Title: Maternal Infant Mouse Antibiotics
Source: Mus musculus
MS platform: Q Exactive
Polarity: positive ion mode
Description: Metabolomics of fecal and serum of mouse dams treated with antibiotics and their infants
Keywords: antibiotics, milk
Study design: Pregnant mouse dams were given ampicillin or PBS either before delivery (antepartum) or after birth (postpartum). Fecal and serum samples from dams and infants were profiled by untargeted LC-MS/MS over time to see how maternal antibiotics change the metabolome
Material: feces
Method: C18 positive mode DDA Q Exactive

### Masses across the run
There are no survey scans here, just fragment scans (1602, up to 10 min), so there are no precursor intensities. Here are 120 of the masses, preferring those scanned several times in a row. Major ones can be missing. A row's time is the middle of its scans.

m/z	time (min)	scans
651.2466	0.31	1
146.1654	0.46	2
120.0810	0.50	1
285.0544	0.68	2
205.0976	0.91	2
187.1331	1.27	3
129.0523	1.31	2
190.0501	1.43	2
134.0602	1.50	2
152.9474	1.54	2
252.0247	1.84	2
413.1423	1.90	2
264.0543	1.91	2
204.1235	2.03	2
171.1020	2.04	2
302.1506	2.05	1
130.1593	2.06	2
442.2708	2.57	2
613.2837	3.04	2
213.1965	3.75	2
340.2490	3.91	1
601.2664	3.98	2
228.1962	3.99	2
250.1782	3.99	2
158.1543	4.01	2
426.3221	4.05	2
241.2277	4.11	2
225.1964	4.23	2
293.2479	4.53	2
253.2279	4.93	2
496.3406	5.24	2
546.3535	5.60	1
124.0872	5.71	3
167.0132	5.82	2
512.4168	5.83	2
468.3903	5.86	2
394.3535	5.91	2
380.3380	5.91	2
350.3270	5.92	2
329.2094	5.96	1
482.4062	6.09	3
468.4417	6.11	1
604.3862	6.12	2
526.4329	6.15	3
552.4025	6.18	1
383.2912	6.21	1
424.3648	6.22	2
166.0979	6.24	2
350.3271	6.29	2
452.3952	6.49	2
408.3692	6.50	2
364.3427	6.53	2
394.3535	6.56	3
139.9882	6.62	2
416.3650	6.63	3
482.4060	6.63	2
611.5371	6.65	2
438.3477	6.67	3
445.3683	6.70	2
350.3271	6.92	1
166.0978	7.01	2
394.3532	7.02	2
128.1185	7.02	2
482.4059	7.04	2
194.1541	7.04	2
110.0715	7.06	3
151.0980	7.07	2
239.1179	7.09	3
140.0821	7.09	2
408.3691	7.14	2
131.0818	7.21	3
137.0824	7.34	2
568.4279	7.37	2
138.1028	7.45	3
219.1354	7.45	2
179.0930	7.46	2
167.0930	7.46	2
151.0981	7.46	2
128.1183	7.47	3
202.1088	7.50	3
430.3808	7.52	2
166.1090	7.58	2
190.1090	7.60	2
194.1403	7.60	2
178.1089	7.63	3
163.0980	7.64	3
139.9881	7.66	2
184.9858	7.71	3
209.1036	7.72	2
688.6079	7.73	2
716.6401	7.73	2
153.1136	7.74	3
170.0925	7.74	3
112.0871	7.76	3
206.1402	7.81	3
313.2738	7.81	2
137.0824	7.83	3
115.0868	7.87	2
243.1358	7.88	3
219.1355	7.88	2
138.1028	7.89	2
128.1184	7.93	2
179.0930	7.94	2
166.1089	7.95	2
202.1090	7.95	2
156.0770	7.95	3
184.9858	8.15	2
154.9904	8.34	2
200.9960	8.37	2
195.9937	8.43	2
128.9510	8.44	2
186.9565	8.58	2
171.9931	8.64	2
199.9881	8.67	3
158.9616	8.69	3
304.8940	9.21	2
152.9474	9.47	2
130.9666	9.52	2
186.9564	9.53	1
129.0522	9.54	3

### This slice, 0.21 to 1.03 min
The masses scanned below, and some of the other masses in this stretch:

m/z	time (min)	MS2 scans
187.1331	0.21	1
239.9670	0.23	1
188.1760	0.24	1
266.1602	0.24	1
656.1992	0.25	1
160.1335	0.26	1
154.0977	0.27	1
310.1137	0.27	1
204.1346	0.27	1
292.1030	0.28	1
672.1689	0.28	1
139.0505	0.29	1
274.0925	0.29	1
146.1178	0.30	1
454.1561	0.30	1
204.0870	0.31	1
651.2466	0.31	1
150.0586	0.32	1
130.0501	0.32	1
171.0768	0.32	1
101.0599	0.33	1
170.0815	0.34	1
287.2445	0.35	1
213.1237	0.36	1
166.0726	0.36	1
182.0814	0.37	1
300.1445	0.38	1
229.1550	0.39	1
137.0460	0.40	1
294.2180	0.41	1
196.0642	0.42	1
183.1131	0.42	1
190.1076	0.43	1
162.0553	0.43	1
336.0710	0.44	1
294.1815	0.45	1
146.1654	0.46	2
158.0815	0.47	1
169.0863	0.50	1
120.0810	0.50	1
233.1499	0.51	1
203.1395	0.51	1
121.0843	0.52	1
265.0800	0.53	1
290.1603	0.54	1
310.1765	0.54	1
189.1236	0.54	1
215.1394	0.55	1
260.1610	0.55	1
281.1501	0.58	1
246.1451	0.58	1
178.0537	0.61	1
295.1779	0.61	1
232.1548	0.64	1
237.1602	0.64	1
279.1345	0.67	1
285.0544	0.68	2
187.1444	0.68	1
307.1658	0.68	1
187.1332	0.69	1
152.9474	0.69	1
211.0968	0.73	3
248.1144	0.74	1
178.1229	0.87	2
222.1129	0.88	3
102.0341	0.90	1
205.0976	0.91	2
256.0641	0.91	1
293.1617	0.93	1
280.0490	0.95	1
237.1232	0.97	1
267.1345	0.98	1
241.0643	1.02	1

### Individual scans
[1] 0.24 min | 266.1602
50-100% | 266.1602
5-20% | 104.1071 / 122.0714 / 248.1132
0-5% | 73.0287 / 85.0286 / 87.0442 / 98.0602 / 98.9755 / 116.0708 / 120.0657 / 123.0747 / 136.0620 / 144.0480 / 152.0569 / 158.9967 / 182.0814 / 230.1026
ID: Ion formula probably C11H24NO6+. This ion alone may not settle the call.

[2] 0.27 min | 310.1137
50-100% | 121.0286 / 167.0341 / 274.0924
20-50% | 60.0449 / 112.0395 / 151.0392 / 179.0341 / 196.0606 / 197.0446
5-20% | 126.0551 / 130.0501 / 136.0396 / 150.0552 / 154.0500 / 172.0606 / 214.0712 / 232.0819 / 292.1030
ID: N-acetylneuraminate, C11H19NO9, [M+H]+, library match (level 2). SMILES CC(O)=NC1C(O)CC(O)(C(=O)O)OC1C(O)C(O)CO The isomer Aceneuramic acid (CC(=O)NC(C(O)CC(=O)C(=O)O)C(O)C(O)C(O)CO) fits about as well.
Fragment ions: 292.1030 = C11H18NO8+ (loss of H2O); 274.0924 = C11H16NO7+ (loss of 2 H2O); 232.0819 = C9H14NO6+ (loss of C2H6O3); 214.0712 = C9H12NO5+; 197.0446 = C9H9O5+; 196.0606 = C9H10NO4+; 179.0341 = C9H7O4+; 172.0606 = C7H10NO4+; 167.0341 = C8H7O4+; 154.0500 = C7H8NO3+; 151.0392 = C8H7O3+; 150.0552 = C8H8NO2+; 136.0396 = C7H6NO2+; 130.0501 = C5H8NO3+; 126.0551 = C6H8NO2+; 121.0286 = C7H5O2+; 112.0395 = C5H6NO2+; 60.0449 = C2H6NO+

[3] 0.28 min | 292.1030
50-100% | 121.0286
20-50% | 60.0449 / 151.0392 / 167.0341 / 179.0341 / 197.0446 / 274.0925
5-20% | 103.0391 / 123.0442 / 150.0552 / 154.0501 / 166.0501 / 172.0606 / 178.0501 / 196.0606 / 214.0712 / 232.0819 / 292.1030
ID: Appears at about the same time as scan 2, and the two masses fit one molecule, C11H19NO9, as [M+H]+ there and [M+H-H2O]+ here. So this ion is probably C11H18NO8+.
Fragment ions: 292.1030 = C11H18NO8+ (precursor); 274.0925 = C11H16NO7+ (loss of H2O); 232.0819 = C9H14NO6+ (loss of C2H4O2); 214.0712 = C9H12NO5+ (loss of C2H6O3); 197.0446 = C9H9O5+; 196.0606 = C9H10NO4+; 179.0341 = C9H7O4+; 178.0501 = C9H8NO3+; 172.0606 = C7H10NO4+; 167.0341 = C8H7O4+; 166.0501 = C8H8NO3+; 154.0501 = C7H8NO3+; 151.0392 = C8H7O3+; 150.0552 = C8H8NO2+; 123.0442 = C7H7O2+; 121.0286 = C7H5O2+; 103.0391 = C4H7O3+; 60.0449 = C2H6NO+

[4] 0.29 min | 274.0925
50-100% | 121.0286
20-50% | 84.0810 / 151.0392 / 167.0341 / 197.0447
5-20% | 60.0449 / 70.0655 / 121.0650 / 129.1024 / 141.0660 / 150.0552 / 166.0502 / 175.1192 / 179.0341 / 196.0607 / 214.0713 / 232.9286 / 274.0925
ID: Appears at about the same time as scan 2, and together they fit one molecule, C11H19NO9, as [M+H]+ there and [M+H-2H2O]+ here. That would make the ion C11H16NO7+.
Fragment ions: 274.0925 = C11H16NO7+ (precursor); 214.0713 = C9H12NO5+ (loss of C2H4O2); 197.0447 = C9H9O5+ (loss of C2H7NO2); 196.0607 = C9H10NO4+ (loss of C2H6O3); 179.0341 = C9H7O4+; 167.0341 = C8H7O4+; 166.0502 = C8H8NO3+; 151.0392 = C8H7O3+; 150.0552 = C8H8NO2+; 121.0650 = C8H9O+; 121.0286 = C7H5O2+; 84.0810 = C5H10N+; 70.0655 = C4H8N+; 60.0449 = C2H6NO+

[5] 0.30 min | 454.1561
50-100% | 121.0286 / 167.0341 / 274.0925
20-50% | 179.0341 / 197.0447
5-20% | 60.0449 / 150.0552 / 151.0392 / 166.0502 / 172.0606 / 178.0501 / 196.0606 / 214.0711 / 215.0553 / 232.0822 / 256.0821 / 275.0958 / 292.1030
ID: The ion is C17H28NO13+. (p = 0.92).
Fragment ions: 292.1030 = C11H18NO8+; 274.0925 = C11H16NO7+; 256.0821 = C11H14NO6+; 232.0822 = C9H14NO6+; 215.0553 = C9H11O6+; 214.0711 = C9H12NO5+; 197.0447 = C9H9O5+; 196.0606 = C9H10NO4+; 179.0341 = C9H7O4+; 178.0501 = C9H8NO3+; 172.0606 = C7H10NO4+; 167.0341 = C8H7O4+; 166.0502 = C8H8NO3+; 151.0392 = C8H7O3+; 150.0552 = C8H8NO2+; 121.0286 = C7H5O2+; 60.0449 = C2H6NO+

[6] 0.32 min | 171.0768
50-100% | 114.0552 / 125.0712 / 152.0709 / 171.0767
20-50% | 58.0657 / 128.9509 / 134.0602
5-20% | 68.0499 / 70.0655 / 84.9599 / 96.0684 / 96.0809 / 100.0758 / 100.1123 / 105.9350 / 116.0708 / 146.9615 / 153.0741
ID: Ion formula probably C7H11N2O3+. (p = 0.69).
Fragment ions: 171.0767 = C7H11N2O3+ (precursor); 125.0712 = C6H9N2O+ (loss of CH2O2); 116.0708 = C5H10NO2+ (loss of C2HNO); 114.0552 = C5H8NO2+ (loss of C2H3NO); 100.0758 = C5H10NO+ (loss of C2HNO2); 96.0809 = C6H10N+ (loss of CHNO3); 70.0655 = C4H8N+; 68.0499 = C4H6N+; 58.0657 = C3H8N+

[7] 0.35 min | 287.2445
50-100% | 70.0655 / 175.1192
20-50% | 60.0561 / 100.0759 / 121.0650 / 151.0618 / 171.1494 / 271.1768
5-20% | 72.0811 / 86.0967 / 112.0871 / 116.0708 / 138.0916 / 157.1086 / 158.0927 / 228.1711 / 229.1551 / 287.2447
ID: [M+H]+ of C14H30N4O2; best candidate, uncertain: N1,N12-Diacetylspermine, CC(=O)NCCCNCCCCNCCCNC(C)=O. This scan alone may not settle the call. (p = 0.65).
Chance of each structure for C14H30N4O2 [M+H]+: N1,N12-Diacetylspermine, CC(=O)NCCCNCCCCNCCCNC(C)=O: 0.65; not listed: 0.35
Fragment ions: 287.2447 = C14H31N4O2+ (precursor); 228.1711 = C11H22N3O2+ (loss of C3H9N); 175.1192 = C6H15N4O2+; 171.1494 = C9H19N2O+; 158.0927 = C6H12N3O2+; 157.1086 = C6H13N4O+; 138.0916 = C8H12NO+; 121.0650 = C8H9O+; 116.0708 = C5H10NO2+; 112.0871 = C5H10N3+; 100.0759 = C5H10NO+; 86.0967 = C5H12N+; 72.0811 = C4H10N+; 70.0655 = C4H8N+

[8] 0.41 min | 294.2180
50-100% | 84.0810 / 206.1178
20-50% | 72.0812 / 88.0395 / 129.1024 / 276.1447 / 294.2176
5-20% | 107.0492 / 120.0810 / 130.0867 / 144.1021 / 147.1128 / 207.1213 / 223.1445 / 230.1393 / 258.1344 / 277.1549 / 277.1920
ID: The ion is C16H28N3O2+. This scan alone may not settle the call. (p = 0.94).
Fragment ions: 294.2176 = C16H28N3O2+ (precursor); 277.1920 = C16H25N2O2+ (loss of NH3); 223.1445 = C12H19N2O2+ (loss of C4H9N); 206.1178 = C12H16NO2+ (loss of C4H12N2); 147.1128 = C6H15N2O2+; 144.1021 = C7H14NO2+; 130.0867 = C6H12NO2+; 129.1024 = C6H13N2O+; 120.0810 = C8H10N+; 107.0492 = C7H7O+; 88.0395 = C3H6NO2+; 84.0810 = C5H10N+; 72.0812 = C4H10N+

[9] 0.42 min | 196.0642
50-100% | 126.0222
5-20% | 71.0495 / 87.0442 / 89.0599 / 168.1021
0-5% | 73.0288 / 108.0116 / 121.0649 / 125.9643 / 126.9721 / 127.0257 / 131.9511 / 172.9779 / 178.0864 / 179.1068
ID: C6H14NO4S+; most likely C6H13NO4S as [M+H]+. No structure assigned. (p = 0.90).
Chance of each structure for C6H13NO4S [M+H]+: 2-(butanoylamino)ethanesulfonic acid, CCCC(=O)NCCS(=O)(=O)O (in silico): 0.21; not listed: 0.79
Fragment ions: 126.0222 = C2H8NO3S+ (loss of C4H6O); 108.0116 = C2H6NO2S+ (loss of C4H8O2); 89.0599 = C4H9O2+; 87.0442 = C4H7O2+; 71.0495 = C4H7O+

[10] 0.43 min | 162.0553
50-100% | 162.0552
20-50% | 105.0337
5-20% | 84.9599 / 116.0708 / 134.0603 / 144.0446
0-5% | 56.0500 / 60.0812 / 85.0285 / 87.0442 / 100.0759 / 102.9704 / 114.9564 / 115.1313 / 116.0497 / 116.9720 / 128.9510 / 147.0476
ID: The ion is C9H8NO2+. This scan alone may not settle the call. (p = 0.98).
Fragment ions: 162.0552 = C9H8NO2+ (precursor); 144.0446 = C9H6NO+ (loss of H2O); 134.0603 = C8H8NO+ (loss of CO); 116.0497 = C8H6N+ (loss of CH2O2); 105.0337 = C7H5O+ (loss of C2H3NO)

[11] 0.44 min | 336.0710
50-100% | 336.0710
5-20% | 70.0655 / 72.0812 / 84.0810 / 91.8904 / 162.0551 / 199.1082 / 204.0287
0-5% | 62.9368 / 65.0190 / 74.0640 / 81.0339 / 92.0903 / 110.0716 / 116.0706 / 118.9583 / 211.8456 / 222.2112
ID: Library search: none. Formula: undetermined. Losses from the precursor: C5H8O4 to 204.0287. Fragments with one fitting formula: 116.0706 C5H10NO2+, 110.0716 C5H8N3+, 84.0810 C5H10N+, 81.0339 C5H5O+, 72.0812 C4H10N+, 70.0655 C4H8N+. Often a marker: 110.0716 (histidine immonium), 84.0810 (lysine or pipecolate immonium), 70.0655 (proline immonium); isomers are possible.

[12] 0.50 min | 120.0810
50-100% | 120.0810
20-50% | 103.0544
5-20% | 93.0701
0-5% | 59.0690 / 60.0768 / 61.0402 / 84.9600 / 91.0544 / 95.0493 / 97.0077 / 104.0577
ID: The ion is C8H10N+. (p = 1.00).
Fragment ions: 120.0810 = C8H10N+ (precursor); 103.0544 = C8H7+ (loss of NH3); 93.0701 = C7H9+ (loss of HCN); 91.0544 = C7H7+ (loss of CH3N)

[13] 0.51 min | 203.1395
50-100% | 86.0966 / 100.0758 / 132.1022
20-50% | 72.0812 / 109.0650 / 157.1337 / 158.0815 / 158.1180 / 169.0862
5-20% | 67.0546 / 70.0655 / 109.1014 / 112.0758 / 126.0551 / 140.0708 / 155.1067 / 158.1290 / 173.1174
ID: C9H19N2O3+; most likely C9H18N2O3 as [M+H]+. No structure assigned. (p = 0.92). Class: Carboxylic acids and derivatives.
Chance of each structure for C9H18N2O3 [M+H]+: Ala-Leu, CC(C)CC(NC(=O)C(C)N)C(=O)O: 0.11; Ala-Ile, CCC(C)C(NC(=O)C(C)N)C(=O)O: 0.08; not listed: 0.81
Fragment ions: 158.1180 = C8H16NO2+ (loss of CH3NO); 158.0815 = C7H12NO3+ (loss of C2H7N); 157.1337 = C8H17N2O+ (loss of CH2O2); 140.0708 = C7H10NO2+; 132.1022 = C6H14NO2+ (loss of C3H5NO); 126.0551 = C6H8NO2+; 112.0758 = C6H10NO+ (loss of C3H9NO2); 109.1014 = C8H13+ (loss of CH6N2O3); 109.0650 = C7H9O+; 100.0758 = C5H10NO+; 86.0966 = C5H12N+; 72.0812 = C4H10N+; 70.0655 = C4H8N+; 67.0546 = C5H7+

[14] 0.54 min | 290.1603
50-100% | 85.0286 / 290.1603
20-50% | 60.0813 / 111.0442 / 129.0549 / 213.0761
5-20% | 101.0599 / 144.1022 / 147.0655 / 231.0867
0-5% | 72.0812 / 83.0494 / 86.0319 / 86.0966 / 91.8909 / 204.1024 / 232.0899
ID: CAR 6:1;O2, C13H23NO6, [M+H]+ (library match). Only the carbons, unsaturation and extra oxygens of the chain are known.
Fragment ions: 290.1603 = C13H24NO6+ (precursor); 231.0867 = C10H15O6+ (loss of C3H9N); 213.0761 = C10H13O5+; 144.1022 = C7H14NO2+; 129.0549 = C6H9O3+; 111.0442 = C6H7O2+; 101.0599 = C5H9O2+; 85.0286 = C4H5O2+; 83.0494 = C5H7O+; 60.0813 = C3H10N+

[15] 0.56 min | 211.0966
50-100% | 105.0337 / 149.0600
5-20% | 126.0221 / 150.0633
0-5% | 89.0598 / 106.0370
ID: C11H15O4+; most likely C11H14O4 as [M+H]+. No structure assigned. (p = 0.98).
Chance of each structure for C11H14O4 [M+H]+: 2-(2-Hydroxyethoxy)ethyl benzoate, O=C(OCCOCCO)c1ccccc1: 0.56; not listed: 0.44
Fragment ions: 149.0600 = C9H9O2+ (loss of C2H6O2); 105.0337 = C7H5O+

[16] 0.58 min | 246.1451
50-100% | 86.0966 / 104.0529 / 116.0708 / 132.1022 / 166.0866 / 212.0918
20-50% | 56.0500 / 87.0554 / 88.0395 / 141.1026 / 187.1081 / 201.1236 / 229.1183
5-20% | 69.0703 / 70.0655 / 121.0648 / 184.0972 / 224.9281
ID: C10H20N3O4+; most likely C10H19N3O4 as [M+H]+. No structure assigned. (p = 0.97).
Chance of each structure for C10H19N3O4 [M+H]+: Asparaginyl-Isoleucine, CCC(C)C(NC(=O)C(N)CC(N)=O)C(=O)O: 0.07; Asn-Leu, CC(C)CC(NC(=O)C(N)CC(N)=O)C(=O)O: 0.05; not listed: 0.88
Fragment ions: 229.1183 = C10H17N2O4+ (loss of NH3); 201.1236 = C9H17N2O3+ (loss of CH3NO); 187.1081 = C8H15N2O3+ (loss of C2H5NO); 184.0972 = C9H14NO3+ (loss of CH6N2O); 166.0866 = C9H12NO2+; 141.1026 = C7H13N2O+; 132.1022 = C6H14NO2+; 121.0648 = C8H9O+; 116.0708 = C5H10NO2+; 88.0395 = C3H6NO2+; 87.0554 = C3H7N2O+; 86.0966 = C5H12N+; 70.0655 = C4H8N+; 69.0703 = C5H9+; 56.0500 = C3H6N+

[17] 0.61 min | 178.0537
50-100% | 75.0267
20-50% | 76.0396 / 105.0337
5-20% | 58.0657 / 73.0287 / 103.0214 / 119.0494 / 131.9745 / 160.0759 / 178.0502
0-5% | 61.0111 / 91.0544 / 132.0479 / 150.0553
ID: C6H12NO3S+; most likely C6H11NO3S as [M+H]+. No structure assigned. (p = 0.94).
Chance of each structure for C6H11NO3S [M+H]+: 2-(3-methylsulfanylpropanoylamino)acetic acid, CSCCC(=O)NCC(=O)O (in silico): 0.20; not listed: 0.80
Fragment ions: 103.0214 = C4H7OS+ (loss of C2H5NO2); 76.0396 = C2H6NO2+; 75.0267 = C3H7S+; 73.0287 = C3H5O2+; 58.0657 = C3H8N+

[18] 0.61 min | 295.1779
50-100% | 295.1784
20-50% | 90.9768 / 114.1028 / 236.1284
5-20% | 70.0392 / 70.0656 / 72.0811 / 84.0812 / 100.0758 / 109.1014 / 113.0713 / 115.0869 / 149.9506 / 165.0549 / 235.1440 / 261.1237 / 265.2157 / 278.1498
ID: C14H23N4O3+; most likely C14H22N4O3 as [M+H]+. No structure assigned. This scan alone may not settle the call. (p = 0.75).
Chance of each structure for C14H22N4O3 [M+H]+: N=C(N)NCCCCNC(=O)CCc1cc(O)cc(O)c1 (in silico): 0.13; not listed: 0.87
Fragment ions: 295.1784 = C14H23N4O3+ (precursor); 278.1498 = C14H20N3O3+ (loss of NH3); 236.1284 = C13H18NO3+ (loss of CH5N3); 235.1440 = C13H19N2O2+ (loss of CH4N2O); 165.0549 = C9H9O3+; 115.0869 = C5H11N2O+; 114.1028 = C5H12N3+; 113.0713 = C5H9N2O+; 109.1014 = C8H13+; 100.0758 = C5H10NO+; 84.0812 = C5H10N+; 72.0811 = C4H10N+; 70.0656 = C4H8N+

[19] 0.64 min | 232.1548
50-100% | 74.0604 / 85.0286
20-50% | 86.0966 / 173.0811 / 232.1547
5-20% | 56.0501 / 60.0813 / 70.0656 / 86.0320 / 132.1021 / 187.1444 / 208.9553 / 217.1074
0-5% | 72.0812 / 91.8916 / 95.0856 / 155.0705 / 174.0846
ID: CAR 4:0, C11H21NO4, [M+H]+; acylcarnitine by its class-specific fragments.
Fragment ions: 232.1547 = C11H22NO4+ (precursor); 173.0811 = C8H13O4+ (loss of C3H9N); 155.0705 = C8H11O3+; 132.1021 = C6H14NO2+; 86.0966 = C5H12N+; 85.0286 = C4H5O2+; 74.0604 = C3H8NO+; 72.0812 = C4H10N+; 70.0656 = C4H8N+; 60.0813 = C3H10N+; 56.0501 = C3H6N+

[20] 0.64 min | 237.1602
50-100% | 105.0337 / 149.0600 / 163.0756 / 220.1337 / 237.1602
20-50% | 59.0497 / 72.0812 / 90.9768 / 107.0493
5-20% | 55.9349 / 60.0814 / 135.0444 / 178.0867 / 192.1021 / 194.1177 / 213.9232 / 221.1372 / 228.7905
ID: C13H21N2O2+; most likely C13H20N2O2 as [M+H]+. No structure assigned. (p = 0.81).
Chance of each structure for C13H20N2O2 [M+H]+: N-(4-aminobutyl)-3-(4-hydroxyphenyl)propanimidic acid, NCCCCNC(=O)CCc1ccc(O)cc1: 0.19; N-(4-aminobutyl)-3-(2-hydroxyphenyl)propanamide, NCCCCNC(=O)CCc1ccccc1O: 0.07; not listed: 0.74
Fragment ions: 237.1602 = C13H21N2O2+ (precursor); 220.1337 = C13H18NO2+ (loss of NH3); 194.1177 = C11H16NO2+ (loss of C2H5N); 192.1021 = C11H14NO2+ (loss of C2H7N); 178.0867 = C10H12NO2+ (loss of C3H9N); 163.0756 = C10H11O2+ (loss of C3H10N2); 149.0600 = C9H9O2+ (loss of C4H12N2); 135.0444 = C8H7O2+; 107.0493 = C7H7O+; 105.0337 = C7H5O+; 72.0812 = C4H10N+; 60.0814 = C3H10N+; 59.0497 = C3H7O+

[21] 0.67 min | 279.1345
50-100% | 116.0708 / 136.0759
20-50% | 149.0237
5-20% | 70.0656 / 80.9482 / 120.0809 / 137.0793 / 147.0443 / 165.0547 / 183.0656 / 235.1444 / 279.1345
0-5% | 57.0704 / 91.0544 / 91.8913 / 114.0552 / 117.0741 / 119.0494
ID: [M+H]+, C14H18N2O4, NC(Cc1ccc(O)cc1)C(=O)N1CCCC1C(=O)O, tyrosyl-proline [level 2].
Fragment ions: 279.1345 = C14H19N2O4+ (precursor); 149.0237 = C8H5O3+; 147.0443 = C9H7O2+; 136.0759 = C8H10NO+ tyrosine immonium; 119.0494 = C8H7O+; 116.0708 = C5H10NO2+ from *N1CCCC1C(=O)O; 114.0552 = C5H8NO2+ from *N1CCCC1C(=O)O; 91.0544 = C7H7+ benzyl/tropylium; 70.0656 = C4H8N+ pyrrolinium (proline/pyrrolidine immonium)

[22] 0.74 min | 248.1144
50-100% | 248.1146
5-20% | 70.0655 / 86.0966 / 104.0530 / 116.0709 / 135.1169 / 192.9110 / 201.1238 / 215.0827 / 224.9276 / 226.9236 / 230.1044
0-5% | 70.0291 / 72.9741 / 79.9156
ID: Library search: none. Formula: undetermined. Losses from the precursor: H2O to 230.1044, C5H8O4 to 116.0709. Fragments with one fitting formula: 116.0709 C5H10NO2+, 86.0966 C5H12N+, 70.0655 C4H8N+, 70.0291 C3H4NO+. Often a marker: 86.0966 (leucine or isoleucine immonium), 70.0655 (proline immonium); isomers are possible.

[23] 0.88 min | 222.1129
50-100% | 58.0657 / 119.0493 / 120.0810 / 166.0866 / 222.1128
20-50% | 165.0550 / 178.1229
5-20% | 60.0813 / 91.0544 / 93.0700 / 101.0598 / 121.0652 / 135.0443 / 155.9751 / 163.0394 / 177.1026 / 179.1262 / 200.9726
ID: The ion is C12H16NO3+. (p = 1.00).
Fragment ions: 222.1128 = C12H16NO3+ (precursor); 178.1229 = C11H16NO+ (loss of CO2); 166.0866 = C9H12NO2+ (loss of C3H4O); 165.0550 = C9H9O3+ (loss of C3H7N); 163.0394 = C9H7O3+ (loss of C3H9N); 135.0443 = C8H7O2+ (loss of C4H9NO); 121.0652 = C8H9O+; 120.0810 = C8H10N+; 119.0493 = C8H7O+; 101.0598 = C5H9O2+; 93.0700 = C7H9+; 91.0544 = C7H7+; 60.0813 = C3H10N+; 58.0657 = C3H8N+

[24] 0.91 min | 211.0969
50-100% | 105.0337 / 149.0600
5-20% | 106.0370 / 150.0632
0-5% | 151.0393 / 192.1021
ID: C11H15O4+; most likely C11H14O4 as [M+H]+. No structure assigned. (p = 0.99). Class: Benzene and substituted derivatives.
Chance of each structure for C11H14O4 [M+H]+: 2-(2-Hydroxyethoxy)ethyl benzoate, O=C(OCCOCCO)c1ccccc1: 0.57; not listed: 0.43
Fragment ions: 149.0600 = C9H9O2+ (loss of C2H6O2); 105.0337 = C7H5O+

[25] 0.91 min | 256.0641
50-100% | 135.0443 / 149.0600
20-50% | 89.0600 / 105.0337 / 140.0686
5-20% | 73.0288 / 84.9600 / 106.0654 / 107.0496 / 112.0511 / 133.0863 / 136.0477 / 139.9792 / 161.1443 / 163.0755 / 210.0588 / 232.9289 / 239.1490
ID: Ion formula probably C11H14NO4S+. This ion alone may not settle the call. (p = 0.77).
Fragment ions: 210.0588 = C10H12NO2S+ (loss of CH2O2); 163.0755 = C10H11O2+ (loss of CH3NO2S); 149.0600 = C9H9O2+; 135.0443 = C8H7O2+; 107.0496 = C7H7O+; 106.0654 = C7H8N+; 105.0337 = C7H5O+; 89.0600 = C4H9O2+; 73.0288 = C3H5O2+

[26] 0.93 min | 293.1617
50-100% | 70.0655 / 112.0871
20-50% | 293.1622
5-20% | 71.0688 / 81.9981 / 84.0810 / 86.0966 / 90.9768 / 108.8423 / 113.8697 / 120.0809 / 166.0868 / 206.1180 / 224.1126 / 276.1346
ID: Ion formula probably C14H21N4O3+. (p = 0.58).
Fragment ions: 293.1622 = C14H21N4O3+ (precursor); 276.1346 = C14H18N3O3+ (loss of NH3); 206.1180 = C12H16NO2+ (loss of C2H5N3O); 166.0868 = C9H12NO2+; 120.0809 = C8H10N+; 112.0871 = C5H10N3+; 86.0966 = C5H12N+; 84.0810 = C5H10N+; 70.0655 = C4H8N+

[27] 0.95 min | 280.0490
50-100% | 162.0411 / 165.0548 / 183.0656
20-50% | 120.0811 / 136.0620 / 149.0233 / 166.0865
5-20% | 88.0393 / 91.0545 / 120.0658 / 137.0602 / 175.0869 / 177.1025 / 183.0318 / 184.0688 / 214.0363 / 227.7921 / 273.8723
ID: Ion formula probably C9H14NO7S+. This scan alone may not settle the call.

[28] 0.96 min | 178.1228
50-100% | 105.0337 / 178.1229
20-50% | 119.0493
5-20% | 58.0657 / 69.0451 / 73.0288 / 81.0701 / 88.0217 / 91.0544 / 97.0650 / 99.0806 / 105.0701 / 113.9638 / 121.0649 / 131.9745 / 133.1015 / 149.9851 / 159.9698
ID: Ion formula probably C11H16NO+. (p = 0.66).
Chance of each structure for C11H16NO [M]+: trimethyl(phenacyl)azanium, C[N+](C)(C)CC(=O)c1ccccc1: 0.20; not listed: 0.80
Fragment ions: 178.1229 = C11H16NO+ (precursor); 133.1015 = C10H13+ (loss of CH3NO); 121.0649 = C8H9O+ (loss of C3H7N); 119.0493 = C8H7O+ (loss of C3H9N); 105.0701 = C8H9+ (loss of C3H7NO); 105.0337 = C7H5O+ (loss of C4H11N); 99.0806 = C6H11O+ (loss of C5H5N); 97.0650 = C6H9O+ (loss of C5H7N); 91.0544 = C7H7+ (loss of C4H9NO); 81.0701 = C6H9+ (loss of C5H7NO); 58.0657 = C3H8N+

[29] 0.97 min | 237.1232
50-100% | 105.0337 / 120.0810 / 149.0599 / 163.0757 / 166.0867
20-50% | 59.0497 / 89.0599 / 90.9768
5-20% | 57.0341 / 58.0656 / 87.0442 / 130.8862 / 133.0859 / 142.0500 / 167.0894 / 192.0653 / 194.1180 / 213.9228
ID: The ion is C12H17N2O3+. This scan alone may not settle the call. (p = 0.94).
Fragment ions: 194.1180 = C11H16NO2+ (loss of HNCO); 192.0653 = C10H10NO3+ (loss of C2H7N); 166.0867 = C9H12NO2+ (loss of C3H5NO); 163.0757 = C10H11O2+ (loss of C2H6N2O); 149.0599 = C9H9O2+ (loss of C3H8N2O); 142.0500 = C6H8NO3+ (loss of C6H9N); 120.0810 = C8H10N+; 105.0337 = C7H5O+; 87.0442 = C4H7O2+; 59.0497 = C3H7O+; 58.0656 = C3H8N+; 57.0341 = C3H5O+

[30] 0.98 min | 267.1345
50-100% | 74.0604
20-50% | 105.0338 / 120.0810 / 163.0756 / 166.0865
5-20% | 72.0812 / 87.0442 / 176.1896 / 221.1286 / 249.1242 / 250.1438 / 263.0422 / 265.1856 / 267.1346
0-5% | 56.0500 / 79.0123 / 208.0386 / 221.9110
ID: [M+H]+ of C13H18N2O4. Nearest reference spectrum H-Thr-Phe-OH, CC(O)C(N)C(=O)NC(Cc1ccccc1)C(=O)O; the fit is partial, so an isomer is as likely.
Fragment ions: 267.1346 = C13H19N2O4+ (precursor); 249.1242 = C13H17N2O3+ (loss of H2O); 221.1286 = C12H17N2O2+ (loss of CH2O2); 166.0865 = C9H12NO2+; 120.0810 = C8H10N+; 74.0604 = C3H8NO+; 72.0812 = C4H10N+; 56.0500 = C3H6N+

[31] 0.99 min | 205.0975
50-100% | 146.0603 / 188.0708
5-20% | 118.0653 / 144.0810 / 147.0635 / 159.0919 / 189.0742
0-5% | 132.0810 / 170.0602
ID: Level 2: Tryptophan | C11H12N2O2 | [M+H]+ | c1cccc2[nH]cc(CC(N)C(=O)O)c12 Ambiguous: O=C(O)CNCc1c[nH]c2ccccc12 fits too.
Fragment ions: 188.0708 = C11H10NO2+ (loss of NH3); 170.0602 = C11H8NO+ (loss of H2O + NH3); 159.0919 = C10H11N2+ (loss of CH2O2); 146.0603 = C9H8NO+ (loss of C2H5NO); 144.0810 = C10H10N+ (loss of CH3NO2); 132.0810 = C9H10N+ (loss of C2H3NO2); 118.0653 = C8H8N+ (loss of C3H5NO2)

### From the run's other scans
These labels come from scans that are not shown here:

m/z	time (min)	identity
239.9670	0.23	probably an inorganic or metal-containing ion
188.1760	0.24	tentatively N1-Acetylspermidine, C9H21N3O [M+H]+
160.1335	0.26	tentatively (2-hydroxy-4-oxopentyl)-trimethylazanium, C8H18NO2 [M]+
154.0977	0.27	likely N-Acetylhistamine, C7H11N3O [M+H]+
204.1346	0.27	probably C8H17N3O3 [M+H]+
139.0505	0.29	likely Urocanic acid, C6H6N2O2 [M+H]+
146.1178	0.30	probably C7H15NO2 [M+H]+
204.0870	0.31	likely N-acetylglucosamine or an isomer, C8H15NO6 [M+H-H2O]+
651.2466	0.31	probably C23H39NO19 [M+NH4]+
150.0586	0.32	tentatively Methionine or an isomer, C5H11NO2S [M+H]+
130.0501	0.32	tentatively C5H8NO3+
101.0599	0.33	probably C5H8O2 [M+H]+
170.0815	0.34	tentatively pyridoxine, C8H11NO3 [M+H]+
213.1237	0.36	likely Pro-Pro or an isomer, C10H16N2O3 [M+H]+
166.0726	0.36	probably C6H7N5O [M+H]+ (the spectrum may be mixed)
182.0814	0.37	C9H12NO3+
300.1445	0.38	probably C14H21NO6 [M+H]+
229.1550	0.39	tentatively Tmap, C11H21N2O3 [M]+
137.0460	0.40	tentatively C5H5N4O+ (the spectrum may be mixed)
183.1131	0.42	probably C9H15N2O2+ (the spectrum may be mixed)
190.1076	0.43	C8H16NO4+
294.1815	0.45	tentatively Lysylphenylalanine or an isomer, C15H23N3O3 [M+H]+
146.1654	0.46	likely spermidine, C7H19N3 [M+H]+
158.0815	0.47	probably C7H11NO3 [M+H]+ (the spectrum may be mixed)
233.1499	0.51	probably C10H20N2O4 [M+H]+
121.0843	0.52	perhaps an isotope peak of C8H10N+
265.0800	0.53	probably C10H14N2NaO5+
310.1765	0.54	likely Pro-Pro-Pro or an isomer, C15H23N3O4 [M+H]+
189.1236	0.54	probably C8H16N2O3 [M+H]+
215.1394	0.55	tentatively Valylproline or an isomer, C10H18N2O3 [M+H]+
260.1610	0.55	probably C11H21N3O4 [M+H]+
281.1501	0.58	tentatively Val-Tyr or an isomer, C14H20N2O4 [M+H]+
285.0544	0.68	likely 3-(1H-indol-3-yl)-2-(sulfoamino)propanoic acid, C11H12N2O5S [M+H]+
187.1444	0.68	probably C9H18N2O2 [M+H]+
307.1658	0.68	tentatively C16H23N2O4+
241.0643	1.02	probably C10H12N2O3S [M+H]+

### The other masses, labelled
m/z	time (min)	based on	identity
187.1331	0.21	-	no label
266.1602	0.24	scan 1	tentatively C11H24NO6+
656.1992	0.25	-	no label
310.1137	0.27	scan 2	putatively N-acetylneuraminate or an isomer, C11H19NO9 [M+H]+
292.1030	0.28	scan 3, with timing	probably [M+H-H2O]+ of the molecule that gives 310.1137 (putatively N-acetylneuraminate or an isomer)
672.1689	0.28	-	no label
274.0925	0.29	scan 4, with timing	probably [M+H-2H2O]+ of the molecule that gives 310.1137 (putatively N-acetylneuraminate or an isomer)
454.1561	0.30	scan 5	C17H28NO13+
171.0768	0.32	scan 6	tentatively C7H11N2O3+
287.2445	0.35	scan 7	tentatively N1,N12-Diacetylspermine, C14H30N4O2 [M+H]+
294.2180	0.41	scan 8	probably C16H28N3O2+
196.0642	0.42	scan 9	probably C6H13NO4S [M+H]+
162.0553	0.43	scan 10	probably C9H8NO2+
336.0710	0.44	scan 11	no label
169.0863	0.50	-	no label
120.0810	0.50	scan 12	C8H10N+
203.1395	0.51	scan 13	probably C9H18N2O3 [M+H]+
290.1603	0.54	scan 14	putatively CAR 6:1;O2, C13H23NO6 [M+H]+
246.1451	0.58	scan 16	probably C10H19N3O4 [M+H]+
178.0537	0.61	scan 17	probably C6H11NO3S [M+H]+
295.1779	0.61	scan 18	probably C14H22N4O3 [M+H]+
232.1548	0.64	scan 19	CAR 4:0, C11H21NO4 [M+H]+
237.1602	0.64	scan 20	probably C13H20N2O2 [M+H]+
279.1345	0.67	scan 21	putatively tyrosyl-proline, C14H18N2O4 [M+H]+
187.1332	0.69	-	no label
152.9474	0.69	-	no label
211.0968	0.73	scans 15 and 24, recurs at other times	probably C11H14O4 [M+H]+ (perhaps background, or a peak's tail)
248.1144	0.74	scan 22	no label
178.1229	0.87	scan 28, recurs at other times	tentatively C11H16NO+ (perhaps background, or a peak's tail)
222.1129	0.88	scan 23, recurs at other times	C12H16NO3+ (perhaps background, or a peak's tail)
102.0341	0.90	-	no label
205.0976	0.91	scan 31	putatively Tryptophan or an isomer, C11H12N2O2 [M+H]+
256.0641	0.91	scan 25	tentatively C11H14NO4S+
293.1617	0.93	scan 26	tentatively C14H21N4O3+
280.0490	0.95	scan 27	tentatively C9H14NO7S+
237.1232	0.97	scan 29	probably C12H17N2O3+
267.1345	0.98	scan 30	tentatively H-Thr-Phe-OH or an isomer, C13H18N2O4 [M+H]+

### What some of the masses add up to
- At 0.27 min, 3 masses probably come from one molecule, putatively N-acetylneuraminate or an isomer (C11H19NO9): 310.1137 [M+H]+, 292.1030 [M+H-H2O]+ and 274.0925 [M+H-2H2O]+.